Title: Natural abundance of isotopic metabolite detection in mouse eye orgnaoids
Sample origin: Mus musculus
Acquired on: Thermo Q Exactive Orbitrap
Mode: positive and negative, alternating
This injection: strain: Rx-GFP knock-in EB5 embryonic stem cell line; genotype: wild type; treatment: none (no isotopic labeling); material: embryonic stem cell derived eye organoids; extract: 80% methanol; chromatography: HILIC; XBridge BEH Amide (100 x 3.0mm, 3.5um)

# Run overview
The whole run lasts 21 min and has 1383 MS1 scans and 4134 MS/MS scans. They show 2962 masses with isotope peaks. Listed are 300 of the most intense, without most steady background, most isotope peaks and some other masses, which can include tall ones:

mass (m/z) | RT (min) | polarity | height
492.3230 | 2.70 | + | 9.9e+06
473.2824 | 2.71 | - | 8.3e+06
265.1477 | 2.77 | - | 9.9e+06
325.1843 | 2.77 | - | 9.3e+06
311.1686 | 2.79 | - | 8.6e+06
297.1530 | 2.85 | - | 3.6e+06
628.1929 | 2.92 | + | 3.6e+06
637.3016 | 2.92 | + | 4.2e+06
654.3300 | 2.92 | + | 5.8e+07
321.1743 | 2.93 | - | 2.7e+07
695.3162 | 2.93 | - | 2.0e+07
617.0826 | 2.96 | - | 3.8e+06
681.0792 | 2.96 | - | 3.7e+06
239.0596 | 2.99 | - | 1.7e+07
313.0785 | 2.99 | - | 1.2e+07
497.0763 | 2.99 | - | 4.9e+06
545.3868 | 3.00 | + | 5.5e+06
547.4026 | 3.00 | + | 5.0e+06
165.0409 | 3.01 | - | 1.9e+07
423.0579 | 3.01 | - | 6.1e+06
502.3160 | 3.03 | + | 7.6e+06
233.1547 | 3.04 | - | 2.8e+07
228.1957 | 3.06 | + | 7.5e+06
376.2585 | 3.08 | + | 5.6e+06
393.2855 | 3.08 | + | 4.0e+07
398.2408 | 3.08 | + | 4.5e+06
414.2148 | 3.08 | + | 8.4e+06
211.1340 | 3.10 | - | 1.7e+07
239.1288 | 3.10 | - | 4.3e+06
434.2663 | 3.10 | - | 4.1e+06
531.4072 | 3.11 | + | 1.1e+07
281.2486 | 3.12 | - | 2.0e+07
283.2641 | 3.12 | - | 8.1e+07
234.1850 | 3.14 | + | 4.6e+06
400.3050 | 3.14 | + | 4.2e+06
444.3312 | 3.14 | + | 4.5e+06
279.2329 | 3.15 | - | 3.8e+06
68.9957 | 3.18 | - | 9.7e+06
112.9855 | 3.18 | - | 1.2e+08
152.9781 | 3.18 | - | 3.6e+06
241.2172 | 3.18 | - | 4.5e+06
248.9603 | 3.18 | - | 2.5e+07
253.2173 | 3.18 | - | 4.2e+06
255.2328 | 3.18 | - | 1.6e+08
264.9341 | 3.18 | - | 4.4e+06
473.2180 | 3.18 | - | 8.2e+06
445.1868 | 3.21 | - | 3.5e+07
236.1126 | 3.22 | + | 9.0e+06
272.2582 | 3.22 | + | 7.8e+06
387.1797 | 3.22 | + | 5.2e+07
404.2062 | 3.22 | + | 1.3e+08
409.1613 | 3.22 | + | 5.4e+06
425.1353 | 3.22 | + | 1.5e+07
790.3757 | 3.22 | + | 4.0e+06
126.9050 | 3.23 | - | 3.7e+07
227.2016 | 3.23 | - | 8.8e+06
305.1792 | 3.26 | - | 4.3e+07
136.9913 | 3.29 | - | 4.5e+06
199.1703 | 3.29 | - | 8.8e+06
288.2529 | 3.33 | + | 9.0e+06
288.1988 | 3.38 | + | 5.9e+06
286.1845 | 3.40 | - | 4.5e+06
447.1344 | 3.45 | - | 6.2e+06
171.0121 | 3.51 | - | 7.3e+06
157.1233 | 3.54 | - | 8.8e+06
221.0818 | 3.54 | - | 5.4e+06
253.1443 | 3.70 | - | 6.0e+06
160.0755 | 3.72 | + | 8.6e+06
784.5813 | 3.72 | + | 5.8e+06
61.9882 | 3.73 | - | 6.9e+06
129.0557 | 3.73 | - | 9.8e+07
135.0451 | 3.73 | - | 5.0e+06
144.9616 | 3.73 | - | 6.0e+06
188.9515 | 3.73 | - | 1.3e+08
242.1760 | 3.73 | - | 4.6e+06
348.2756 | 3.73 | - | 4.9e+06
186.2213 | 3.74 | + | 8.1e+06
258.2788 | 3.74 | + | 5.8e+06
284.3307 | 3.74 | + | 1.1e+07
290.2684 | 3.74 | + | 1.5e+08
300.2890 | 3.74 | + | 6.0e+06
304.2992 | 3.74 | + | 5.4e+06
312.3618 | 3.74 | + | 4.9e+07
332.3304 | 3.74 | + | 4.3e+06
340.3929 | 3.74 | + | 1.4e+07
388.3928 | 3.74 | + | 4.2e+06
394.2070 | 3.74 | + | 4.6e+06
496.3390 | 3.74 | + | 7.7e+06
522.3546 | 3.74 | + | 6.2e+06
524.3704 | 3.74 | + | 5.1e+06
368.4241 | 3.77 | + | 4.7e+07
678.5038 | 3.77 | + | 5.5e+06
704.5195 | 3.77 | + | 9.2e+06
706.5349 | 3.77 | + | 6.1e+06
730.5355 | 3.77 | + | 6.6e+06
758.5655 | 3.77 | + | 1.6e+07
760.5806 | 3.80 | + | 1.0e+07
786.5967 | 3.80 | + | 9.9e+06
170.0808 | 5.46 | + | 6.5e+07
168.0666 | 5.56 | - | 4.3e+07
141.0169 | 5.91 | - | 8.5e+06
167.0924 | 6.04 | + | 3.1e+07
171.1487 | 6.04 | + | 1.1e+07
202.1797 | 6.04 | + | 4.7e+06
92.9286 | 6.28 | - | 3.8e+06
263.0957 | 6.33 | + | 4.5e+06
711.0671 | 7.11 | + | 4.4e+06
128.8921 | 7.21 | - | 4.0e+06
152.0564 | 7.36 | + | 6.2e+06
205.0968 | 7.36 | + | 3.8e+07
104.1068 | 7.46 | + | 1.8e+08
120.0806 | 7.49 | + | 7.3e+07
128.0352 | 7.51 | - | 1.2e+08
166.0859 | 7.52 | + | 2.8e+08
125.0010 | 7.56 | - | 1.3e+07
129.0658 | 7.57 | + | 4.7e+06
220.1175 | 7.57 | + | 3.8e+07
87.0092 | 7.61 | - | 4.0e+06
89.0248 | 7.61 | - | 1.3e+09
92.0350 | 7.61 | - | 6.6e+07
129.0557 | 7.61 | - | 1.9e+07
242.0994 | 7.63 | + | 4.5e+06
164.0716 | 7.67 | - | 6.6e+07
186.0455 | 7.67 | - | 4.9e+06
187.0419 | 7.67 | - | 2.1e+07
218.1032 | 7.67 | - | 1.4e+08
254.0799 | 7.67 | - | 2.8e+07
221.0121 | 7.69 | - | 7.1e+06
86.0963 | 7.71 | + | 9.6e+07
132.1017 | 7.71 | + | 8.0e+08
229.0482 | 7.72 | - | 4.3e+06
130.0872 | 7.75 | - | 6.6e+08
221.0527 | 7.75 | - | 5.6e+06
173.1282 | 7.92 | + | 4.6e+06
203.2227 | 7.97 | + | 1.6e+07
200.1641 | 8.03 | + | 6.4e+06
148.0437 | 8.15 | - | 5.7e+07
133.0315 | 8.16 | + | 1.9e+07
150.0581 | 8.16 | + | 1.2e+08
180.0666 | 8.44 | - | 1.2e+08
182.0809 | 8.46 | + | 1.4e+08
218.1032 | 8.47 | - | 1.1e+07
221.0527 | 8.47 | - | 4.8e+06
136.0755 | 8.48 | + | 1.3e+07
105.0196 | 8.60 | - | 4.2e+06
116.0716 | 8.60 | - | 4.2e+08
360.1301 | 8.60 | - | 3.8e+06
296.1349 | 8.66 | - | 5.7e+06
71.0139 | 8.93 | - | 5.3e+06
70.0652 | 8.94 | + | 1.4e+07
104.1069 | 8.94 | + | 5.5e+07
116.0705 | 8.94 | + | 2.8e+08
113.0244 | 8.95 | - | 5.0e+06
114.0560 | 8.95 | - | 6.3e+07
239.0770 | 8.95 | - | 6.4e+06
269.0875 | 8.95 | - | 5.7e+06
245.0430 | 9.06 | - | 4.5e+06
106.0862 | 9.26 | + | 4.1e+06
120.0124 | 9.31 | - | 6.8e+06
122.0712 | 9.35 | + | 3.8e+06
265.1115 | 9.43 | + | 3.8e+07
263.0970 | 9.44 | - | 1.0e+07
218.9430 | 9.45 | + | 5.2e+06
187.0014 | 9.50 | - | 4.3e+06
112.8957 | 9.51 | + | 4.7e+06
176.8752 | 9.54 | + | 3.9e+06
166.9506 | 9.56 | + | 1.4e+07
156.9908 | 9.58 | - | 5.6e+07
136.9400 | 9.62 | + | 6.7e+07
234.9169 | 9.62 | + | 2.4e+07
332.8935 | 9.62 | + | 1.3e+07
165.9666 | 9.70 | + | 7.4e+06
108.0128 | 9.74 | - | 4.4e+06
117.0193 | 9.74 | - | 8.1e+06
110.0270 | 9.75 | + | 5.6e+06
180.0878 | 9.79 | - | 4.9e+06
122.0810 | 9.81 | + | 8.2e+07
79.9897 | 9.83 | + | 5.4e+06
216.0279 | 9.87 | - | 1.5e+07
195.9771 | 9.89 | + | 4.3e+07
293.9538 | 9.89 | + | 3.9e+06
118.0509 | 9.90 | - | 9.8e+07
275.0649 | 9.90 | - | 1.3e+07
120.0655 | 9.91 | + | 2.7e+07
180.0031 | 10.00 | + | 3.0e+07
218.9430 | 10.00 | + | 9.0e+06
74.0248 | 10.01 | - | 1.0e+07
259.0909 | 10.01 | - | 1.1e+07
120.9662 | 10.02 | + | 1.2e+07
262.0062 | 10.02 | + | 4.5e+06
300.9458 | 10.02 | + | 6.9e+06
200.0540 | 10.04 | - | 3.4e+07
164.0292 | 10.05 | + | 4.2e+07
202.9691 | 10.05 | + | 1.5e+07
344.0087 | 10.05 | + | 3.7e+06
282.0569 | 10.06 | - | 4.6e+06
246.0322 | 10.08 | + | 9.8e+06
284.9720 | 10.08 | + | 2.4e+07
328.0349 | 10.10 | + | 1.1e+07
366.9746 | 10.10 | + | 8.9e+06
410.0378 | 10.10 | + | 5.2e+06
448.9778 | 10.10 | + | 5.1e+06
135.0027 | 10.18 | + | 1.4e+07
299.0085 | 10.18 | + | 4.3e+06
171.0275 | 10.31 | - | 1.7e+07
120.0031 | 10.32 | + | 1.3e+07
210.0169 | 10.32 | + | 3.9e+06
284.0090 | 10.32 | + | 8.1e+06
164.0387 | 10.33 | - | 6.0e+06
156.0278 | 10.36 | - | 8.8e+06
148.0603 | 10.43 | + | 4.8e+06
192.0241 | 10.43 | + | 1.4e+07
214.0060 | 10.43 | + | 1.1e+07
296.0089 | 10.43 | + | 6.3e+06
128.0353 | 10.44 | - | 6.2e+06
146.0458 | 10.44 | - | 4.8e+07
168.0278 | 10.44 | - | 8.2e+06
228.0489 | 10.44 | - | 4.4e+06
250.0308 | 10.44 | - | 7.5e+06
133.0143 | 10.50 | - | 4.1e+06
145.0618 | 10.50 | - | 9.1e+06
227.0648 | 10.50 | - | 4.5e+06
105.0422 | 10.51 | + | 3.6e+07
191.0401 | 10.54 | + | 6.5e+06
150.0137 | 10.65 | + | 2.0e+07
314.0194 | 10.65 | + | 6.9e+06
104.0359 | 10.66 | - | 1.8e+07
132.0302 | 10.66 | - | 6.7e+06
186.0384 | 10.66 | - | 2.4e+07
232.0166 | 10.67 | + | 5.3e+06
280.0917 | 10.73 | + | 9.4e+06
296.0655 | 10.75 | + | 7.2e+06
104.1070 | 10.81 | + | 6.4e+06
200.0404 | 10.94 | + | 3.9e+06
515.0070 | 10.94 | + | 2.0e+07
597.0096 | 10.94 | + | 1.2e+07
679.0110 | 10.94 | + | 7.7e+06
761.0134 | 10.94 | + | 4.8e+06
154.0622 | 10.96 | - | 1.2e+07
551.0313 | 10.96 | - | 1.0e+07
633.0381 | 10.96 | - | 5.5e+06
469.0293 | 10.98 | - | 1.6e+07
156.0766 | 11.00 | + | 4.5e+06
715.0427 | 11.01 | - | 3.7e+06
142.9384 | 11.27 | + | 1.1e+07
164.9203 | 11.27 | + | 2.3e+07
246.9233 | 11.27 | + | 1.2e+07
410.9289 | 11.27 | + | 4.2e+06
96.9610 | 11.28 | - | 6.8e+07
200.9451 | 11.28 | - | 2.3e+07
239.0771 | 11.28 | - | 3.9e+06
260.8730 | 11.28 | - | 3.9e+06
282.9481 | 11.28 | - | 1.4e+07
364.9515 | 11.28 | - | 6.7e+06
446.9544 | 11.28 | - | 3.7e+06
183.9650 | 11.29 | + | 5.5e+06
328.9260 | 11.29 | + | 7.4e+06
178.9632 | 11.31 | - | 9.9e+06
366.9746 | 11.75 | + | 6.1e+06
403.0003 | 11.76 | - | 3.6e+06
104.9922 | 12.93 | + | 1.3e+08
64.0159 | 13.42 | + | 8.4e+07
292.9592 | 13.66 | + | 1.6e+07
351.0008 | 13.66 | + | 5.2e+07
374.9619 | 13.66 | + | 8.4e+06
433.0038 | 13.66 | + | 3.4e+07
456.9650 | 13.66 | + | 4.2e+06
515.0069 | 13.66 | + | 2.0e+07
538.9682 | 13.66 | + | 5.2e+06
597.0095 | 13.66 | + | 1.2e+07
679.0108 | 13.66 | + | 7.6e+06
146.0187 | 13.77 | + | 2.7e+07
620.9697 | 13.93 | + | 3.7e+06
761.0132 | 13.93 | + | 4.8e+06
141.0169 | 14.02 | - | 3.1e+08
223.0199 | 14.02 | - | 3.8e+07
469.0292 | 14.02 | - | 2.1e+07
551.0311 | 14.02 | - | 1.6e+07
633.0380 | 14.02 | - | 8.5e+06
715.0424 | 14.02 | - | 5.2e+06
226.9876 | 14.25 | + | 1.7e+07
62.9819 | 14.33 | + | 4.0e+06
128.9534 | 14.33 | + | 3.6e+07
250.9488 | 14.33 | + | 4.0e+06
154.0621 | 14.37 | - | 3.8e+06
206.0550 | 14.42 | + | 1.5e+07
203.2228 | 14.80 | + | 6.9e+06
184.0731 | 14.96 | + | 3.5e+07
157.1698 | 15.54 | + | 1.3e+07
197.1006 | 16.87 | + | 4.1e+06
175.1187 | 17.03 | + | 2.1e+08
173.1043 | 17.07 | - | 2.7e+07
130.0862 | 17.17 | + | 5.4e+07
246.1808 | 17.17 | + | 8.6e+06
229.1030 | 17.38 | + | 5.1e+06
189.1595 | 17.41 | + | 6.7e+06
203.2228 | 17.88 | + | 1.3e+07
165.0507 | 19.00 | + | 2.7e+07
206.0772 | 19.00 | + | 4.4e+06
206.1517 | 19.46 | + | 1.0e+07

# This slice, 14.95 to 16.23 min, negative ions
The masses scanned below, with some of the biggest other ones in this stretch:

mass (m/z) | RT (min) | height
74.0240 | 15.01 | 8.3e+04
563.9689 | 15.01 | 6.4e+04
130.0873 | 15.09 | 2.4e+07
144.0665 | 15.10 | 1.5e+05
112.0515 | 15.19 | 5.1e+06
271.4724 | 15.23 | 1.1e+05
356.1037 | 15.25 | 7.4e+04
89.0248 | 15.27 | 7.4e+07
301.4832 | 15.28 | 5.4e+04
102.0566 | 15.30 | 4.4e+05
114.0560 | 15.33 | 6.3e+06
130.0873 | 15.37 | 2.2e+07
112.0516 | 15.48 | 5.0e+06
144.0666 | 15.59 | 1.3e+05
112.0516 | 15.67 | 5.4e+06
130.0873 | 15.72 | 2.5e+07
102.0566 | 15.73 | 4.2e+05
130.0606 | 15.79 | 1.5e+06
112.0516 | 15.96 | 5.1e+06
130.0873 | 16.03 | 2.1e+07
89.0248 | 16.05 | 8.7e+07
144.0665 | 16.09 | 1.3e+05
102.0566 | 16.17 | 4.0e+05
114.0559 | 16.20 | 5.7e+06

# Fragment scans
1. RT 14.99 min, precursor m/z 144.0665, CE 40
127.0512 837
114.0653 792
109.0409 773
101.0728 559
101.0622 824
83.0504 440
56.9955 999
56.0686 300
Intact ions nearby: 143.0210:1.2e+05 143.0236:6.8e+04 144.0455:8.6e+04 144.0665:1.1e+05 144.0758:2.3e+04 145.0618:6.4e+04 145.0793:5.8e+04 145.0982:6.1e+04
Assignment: Composition C6H10NO3-; not identified further. Some main peaks are unassigned, so the spectrum may be mixed. The spectrum may be mixed.

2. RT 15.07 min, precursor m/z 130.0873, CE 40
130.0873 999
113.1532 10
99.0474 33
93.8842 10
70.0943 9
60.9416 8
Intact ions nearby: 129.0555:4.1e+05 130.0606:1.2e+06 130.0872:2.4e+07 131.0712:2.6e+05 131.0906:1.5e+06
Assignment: Composition C6H12NO2-; not identified further.

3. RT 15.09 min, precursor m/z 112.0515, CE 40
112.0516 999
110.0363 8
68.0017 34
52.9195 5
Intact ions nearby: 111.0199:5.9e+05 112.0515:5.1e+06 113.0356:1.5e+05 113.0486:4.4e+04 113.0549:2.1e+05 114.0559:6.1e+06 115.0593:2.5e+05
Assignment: Ion C4H6N3O-, likely [M-H]- of C4H7N3O; structure open. (p = 0.92).
Peak formulas, by exact mass:
- 68.0017: C2N2O-•
- 112.0516: C4H6N3O- precursor

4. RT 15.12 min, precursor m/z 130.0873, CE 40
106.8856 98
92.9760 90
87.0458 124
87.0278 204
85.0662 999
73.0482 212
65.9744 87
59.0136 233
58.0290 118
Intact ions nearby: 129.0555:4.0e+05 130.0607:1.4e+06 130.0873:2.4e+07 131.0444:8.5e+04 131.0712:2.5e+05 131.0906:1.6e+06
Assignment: Composition C6H12NO2-; not identified further. (p = 1.00).
Peak formulas, by exact mass:
- 58.0290: C2H4NO- loss of C4H8O
- 59.0136: C2H3O2- loss of C4H9N
- 85.0662: C5H9O- loss of CH3NO
- 87.0458: C4H7O2- loss of C2H5N

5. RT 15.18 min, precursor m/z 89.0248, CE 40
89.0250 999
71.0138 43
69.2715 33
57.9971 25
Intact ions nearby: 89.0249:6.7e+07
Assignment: Ion C3H5O3-, likely [M-H]- of C3H6O3; structure open.

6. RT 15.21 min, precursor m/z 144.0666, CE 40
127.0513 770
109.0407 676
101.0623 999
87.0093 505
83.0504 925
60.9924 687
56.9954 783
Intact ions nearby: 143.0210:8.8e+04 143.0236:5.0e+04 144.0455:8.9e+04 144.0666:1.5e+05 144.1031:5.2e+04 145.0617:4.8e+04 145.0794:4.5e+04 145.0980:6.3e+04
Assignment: Composition C6H10NO3-; not identified further. Some main peaks are unassigned, so the spectrum may be mixed. The spectrum may be mixed.

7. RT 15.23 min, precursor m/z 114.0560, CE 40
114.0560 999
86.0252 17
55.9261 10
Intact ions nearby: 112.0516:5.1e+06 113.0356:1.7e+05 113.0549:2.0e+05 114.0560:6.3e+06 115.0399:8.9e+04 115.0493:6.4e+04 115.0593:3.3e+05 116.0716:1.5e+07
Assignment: Composition C5H8NO2-; not identified further. This scan alone may not settle the call. (p = 0.98).
Peak formulas, by exact mass:
- 86.0252: C3H4NO2- loss of C2H4
- 114.0560: C5H8NO2- precursor

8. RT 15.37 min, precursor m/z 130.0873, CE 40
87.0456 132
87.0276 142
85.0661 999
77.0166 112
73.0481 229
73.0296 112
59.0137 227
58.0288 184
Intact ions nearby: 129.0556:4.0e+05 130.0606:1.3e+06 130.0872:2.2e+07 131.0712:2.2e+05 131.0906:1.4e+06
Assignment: Composition C6H12NO2-; not identified further. (p = 1.00).
Peak formulas, by exact mass:
- 58.0288: C2H4NO- loss of C4H8O
- 59.0137: C2H3O2- loss of C4H9N
- 73.0296: C3H5O2- loss of C3H7N
- 85.0661: C5H9O- loss of CH3NO
- 87.0456: C4H7O2- loss of C2H5N

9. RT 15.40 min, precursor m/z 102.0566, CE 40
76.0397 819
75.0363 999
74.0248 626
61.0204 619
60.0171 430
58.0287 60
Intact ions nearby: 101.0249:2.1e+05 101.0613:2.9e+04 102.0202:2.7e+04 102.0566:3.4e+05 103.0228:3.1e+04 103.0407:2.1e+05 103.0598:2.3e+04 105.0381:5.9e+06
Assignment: Losses from the precursor: C2H4 to 74.0248. Small ions: 74.0248 C2H4NO2-. Often a marker: 74.0248 (glycinate); isomers are possible. Formula: undetermined. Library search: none.

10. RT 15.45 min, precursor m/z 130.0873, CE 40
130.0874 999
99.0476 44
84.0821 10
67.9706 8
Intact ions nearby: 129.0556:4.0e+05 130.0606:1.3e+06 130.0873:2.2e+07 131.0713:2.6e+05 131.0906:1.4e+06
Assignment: Composition C6H12NO2-; not identified further.

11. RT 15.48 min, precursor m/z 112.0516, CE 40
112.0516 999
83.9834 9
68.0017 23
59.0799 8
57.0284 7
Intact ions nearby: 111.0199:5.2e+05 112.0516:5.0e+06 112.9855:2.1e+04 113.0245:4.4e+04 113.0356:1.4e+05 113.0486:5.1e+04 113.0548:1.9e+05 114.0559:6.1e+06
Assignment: Ion C4H6N3O-, likely [M-H]- of C4H7N3O; structure open.

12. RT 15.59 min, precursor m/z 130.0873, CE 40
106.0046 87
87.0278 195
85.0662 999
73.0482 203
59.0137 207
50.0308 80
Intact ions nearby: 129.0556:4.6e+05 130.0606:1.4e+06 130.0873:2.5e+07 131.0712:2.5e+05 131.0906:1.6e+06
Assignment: Composition C6H12NO2-; not identified further. This scan alone may not settle the call. (p = 0.98).
Peak formulas, by exact mass:
- 59.0137: C2H3O2- loss of C4H9N
- 85.0662: C5H9O- loss of CH3NO

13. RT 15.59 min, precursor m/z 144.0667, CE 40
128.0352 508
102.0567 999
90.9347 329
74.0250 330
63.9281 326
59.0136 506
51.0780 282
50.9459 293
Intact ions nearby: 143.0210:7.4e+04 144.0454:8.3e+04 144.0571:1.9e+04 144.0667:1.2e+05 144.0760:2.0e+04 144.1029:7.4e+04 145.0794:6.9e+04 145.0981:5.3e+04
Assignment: Ion C6H10NO3-, likely [M-H]- of C6H11NO3; structure open. (p = 0.90) Class: Carboxylic acids and derivatives. The spectrum may be mixed.
Candidates for C6H11NO3 [M-H]-, with the chance of each:
- 2-acetamidobutanoic acid, CCC(NC(C)=O)C(=O)O: 0.08
- 2-amino-5-hydroxyhex-5-enoic acid, C=C(O)CCC(N)C(=O)O: 0.06
- 4-acetamidobutanoate, CC(=O)NCCCC(=O)O: 0.03
- none of these: 0.83
Peak formulas, by exact mass:
- 59.0136: C2H3O2- loss of C4H7NO
- 74.0250: C2H4NO2- loss of C4H6O
- 102.0567: C4H8NO2- loss of C2H2O
- 128.0352: C5H6NO3- loss of CH4

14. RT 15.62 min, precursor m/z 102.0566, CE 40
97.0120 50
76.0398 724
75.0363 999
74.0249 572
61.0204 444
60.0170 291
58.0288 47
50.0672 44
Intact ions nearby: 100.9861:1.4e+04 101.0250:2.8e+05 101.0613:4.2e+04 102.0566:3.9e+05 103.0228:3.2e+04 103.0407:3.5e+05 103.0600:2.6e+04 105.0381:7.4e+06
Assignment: Losses from the precursor: C2H4 to 74.0249. Small ions: 76.0398 C2H6NO2-, 74.0249 C2H4NO2-. Often a marker: 74.0249 (glycinate); isomers are possible. Formula: undetermined. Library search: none.

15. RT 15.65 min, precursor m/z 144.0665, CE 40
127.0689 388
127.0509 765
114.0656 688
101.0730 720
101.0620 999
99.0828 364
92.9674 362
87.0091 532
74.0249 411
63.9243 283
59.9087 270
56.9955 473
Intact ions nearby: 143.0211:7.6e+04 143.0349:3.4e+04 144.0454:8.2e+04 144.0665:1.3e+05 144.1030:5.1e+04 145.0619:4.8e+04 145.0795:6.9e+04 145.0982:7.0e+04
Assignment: Tentative composition C6H10NO3-. Some main peaks are unassigned, so the spectrum may be mixed. The spectrum may be mixed.

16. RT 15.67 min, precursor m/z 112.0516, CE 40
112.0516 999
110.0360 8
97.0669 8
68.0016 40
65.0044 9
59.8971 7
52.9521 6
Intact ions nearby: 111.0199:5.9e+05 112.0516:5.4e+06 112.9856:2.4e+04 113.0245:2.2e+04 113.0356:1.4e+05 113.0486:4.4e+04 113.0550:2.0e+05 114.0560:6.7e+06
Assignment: Ion C4H6N3O-, likely [M-H]- of C4H7N3O; structure open. (p = 0.91).
Peak formulas, by exact mass:
- 68.0016: C2N2O-•
- 112.0516: C4H6N3O- precursor

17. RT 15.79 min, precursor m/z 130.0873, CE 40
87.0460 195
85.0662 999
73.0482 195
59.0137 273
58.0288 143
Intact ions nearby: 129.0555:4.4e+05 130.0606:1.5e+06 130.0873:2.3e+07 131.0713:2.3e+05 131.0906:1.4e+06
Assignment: Composition C6H12NO2-; not identified further. (p = 1.00).
Peak formulas, by exact mass:
- 59.0137: C2H3O2- loss of C4H9N
- 85.0662: C5H9O- loss of CH3NO
- 87.0460: C4H7O2- loss of C2H5N

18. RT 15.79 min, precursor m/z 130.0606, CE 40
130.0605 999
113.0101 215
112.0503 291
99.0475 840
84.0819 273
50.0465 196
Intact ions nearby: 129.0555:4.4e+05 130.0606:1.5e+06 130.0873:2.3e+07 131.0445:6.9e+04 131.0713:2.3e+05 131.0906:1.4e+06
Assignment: Losses from the precursor: H2O to 112.0503. Formula: undetermined. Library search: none. The spectrum may be mixed.

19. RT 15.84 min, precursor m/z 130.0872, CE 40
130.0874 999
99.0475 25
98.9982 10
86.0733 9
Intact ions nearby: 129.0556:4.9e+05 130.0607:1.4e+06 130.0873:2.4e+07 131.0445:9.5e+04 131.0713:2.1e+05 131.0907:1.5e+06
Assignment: Composition C6H12NO2-; not identified further.

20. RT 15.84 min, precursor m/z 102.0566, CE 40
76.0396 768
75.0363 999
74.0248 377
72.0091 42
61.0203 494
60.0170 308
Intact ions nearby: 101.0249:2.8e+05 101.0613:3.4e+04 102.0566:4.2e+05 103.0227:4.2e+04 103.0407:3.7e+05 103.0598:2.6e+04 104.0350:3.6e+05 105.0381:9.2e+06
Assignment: Losses from the precursor: C2H4 to 74.0248. Small ions: 74.0248 C2H4NO2-. Often a marker: 74.0248 (glycinate); isomers are possible. Formula: undetermined. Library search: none.

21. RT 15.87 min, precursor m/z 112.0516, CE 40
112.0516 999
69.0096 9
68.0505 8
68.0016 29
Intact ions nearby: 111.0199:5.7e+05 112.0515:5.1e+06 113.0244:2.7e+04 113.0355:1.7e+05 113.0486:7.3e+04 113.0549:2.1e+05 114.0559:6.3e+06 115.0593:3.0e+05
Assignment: Ion C4H6N3O-, likely [M-H]- of C4H7N3O; structure open. (p = 0.99).
Candidates for C4H7N3O [M-H]-, with the chance of each:
- 3-cyano-1,1-dimethylurea, CN(C)C(=O)NC#N: 0.26
- none of these: 0.74
Peak formulas, by exact mass:
- 68.0016: C2N2O-•
- 69.0096: C2HN2O- loss of C2H5N
- 112.0516: C4H6N3O- precursor

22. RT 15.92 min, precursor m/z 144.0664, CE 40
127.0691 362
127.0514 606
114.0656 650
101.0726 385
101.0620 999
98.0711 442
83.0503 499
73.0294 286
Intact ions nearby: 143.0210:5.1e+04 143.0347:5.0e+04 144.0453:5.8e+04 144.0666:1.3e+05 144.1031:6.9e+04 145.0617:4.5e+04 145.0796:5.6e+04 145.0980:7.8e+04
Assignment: Tentative composition C6H10NO3-. Some main peaks are unassigned, so the spectrum may be mixed. The spectrum may be mixed.

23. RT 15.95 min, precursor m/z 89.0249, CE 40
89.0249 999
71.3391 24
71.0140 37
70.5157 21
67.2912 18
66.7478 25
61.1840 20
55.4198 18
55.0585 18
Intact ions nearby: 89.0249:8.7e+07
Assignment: Ion C3H5O3-, likely [M-H]- of C3H6O3; structure open.

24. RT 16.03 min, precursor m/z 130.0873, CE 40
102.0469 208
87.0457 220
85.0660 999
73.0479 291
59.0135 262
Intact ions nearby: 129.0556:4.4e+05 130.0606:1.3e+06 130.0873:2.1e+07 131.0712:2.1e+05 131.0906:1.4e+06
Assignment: Composition C6H12NO2-; not identified further. (p = 1.00).
Peak formulas, by exact mass:
- 59.0135: C2H3O2- loss of C4H9N
- 85.0660: C5H9O- loss of CH3NO
- 87.0457: C4H7O2- loss of C2H5N

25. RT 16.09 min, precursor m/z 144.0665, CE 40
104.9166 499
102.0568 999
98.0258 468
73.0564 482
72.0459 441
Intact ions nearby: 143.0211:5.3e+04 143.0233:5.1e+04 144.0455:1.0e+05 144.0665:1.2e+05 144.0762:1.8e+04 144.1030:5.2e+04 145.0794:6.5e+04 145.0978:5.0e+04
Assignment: Tentative composition C6H10NO3-. This scan alone may not settle the call. The spectrum may be mixed.

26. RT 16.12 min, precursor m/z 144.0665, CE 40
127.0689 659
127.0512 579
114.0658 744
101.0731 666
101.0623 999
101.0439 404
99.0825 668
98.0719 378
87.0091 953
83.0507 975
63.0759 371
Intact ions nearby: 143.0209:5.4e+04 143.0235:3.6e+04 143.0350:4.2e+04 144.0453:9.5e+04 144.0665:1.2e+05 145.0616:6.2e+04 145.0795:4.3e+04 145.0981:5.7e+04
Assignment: Tentative composition C6H10NO3-. Some main peaks are unassigned, so the spectrum may be mixed. The spectrum may be mixed.

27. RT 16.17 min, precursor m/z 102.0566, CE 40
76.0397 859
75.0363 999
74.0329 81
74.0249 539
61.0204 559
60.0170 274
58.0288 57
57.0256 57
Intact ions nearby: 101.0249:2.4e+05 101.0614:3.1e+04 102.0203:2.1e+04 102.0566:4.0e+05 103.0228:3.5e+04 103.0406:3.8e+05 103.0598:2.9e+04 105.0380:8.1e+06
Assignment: Losses from the precursor: C2H4 to 74.0249. Small ions: 76.0397 C2H6NO2-, 74.0249 C2H4NO2-. Often a marker: 74.0249 (glycinate); isomers are possible. Formula: undetermined. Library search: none.

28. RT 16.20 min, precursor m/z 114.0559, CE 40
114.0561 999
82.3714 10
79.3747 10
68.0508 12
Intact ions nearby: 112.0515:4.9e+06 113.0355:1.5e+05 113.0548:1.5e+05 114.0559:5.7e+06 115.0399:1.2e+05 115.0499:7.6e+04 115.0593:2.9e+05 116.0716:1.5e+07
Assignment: Composition C5H8NO2-; not identified further. This scan alone may not settle the call.

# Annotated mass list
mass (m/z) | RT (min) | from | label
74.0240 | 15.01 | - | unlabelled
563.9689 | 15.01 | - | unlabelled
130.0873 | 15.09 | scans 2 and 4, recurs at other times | probably C6H12NO2- (perhaps background, or a peak's tail)
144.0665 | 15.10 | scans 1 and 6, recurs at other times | probably C6H10NO3- (the spectrum may be mixed) (perhaps background, or a peak's tail)
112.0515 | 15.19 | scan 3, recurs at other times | probably C4H7N3O [M-H]- (perhaps background, or a peak's tail)
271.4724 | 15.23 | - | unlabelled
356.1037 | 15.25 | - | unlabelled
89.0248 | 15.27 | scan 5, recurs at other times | probably C3H6O3 [M-H]- (perhaps background, or a peak's tail)
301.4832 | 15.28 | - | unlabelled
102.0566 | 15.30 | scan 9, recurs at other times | unlabelled (perhaps background, or a peak's tail)
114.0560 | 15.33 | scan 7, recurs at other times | probably C5H8NO2- (perhaps background, or a peak's tail)
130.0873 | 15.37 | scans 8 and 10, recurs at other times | C6H12NO2- (perhaps background, or a peak's tail)
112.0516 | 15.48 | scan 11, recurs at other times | probably C4H7N3O [M-H]- (perhaps background, or a peak's tail)
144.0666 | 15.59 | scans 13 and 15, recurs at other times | probably C6H11NO3 [M-H]- (the spectrum may be mixed) (perhaps background, or a peak's tail)
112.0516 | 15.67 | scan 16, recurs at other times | probably C4H7N3O [M-H]- (perhaps background, or a peak's tail)
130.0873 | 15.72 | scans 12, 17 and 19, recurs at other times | probably C6H12NO2- (perhaps background, or a peak's tail)
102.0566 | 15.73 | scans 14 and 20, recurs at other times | unlabelled (perhaps background, or a peak's tail)
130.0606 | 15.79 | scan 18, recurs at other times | unlabelled (perhaps background, or a peak's tail)
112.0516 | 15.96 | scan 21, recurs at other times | probably C4H7N3O [M-H]- (perhaps background, or a peak's tail)
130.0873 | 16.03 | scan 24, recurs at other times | C6H12NO2- (perhaps background, or a peak's tail)
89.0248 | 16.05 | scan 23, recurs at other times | probably C3H6O3 [M-H]- (perhaps background, or a peak's tail)
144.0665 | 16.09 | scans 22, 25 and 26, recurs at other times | tentatively C6H10NO3- (the spectrum may be mixed) (perhaps background, or a peak's tail)
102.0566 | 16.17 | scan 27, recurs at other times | unlabelled (perhaps background, or a peak's tail)
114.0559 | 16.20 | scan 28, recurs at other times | probably C5H8NO2- (perhaps background, or a peak's tail)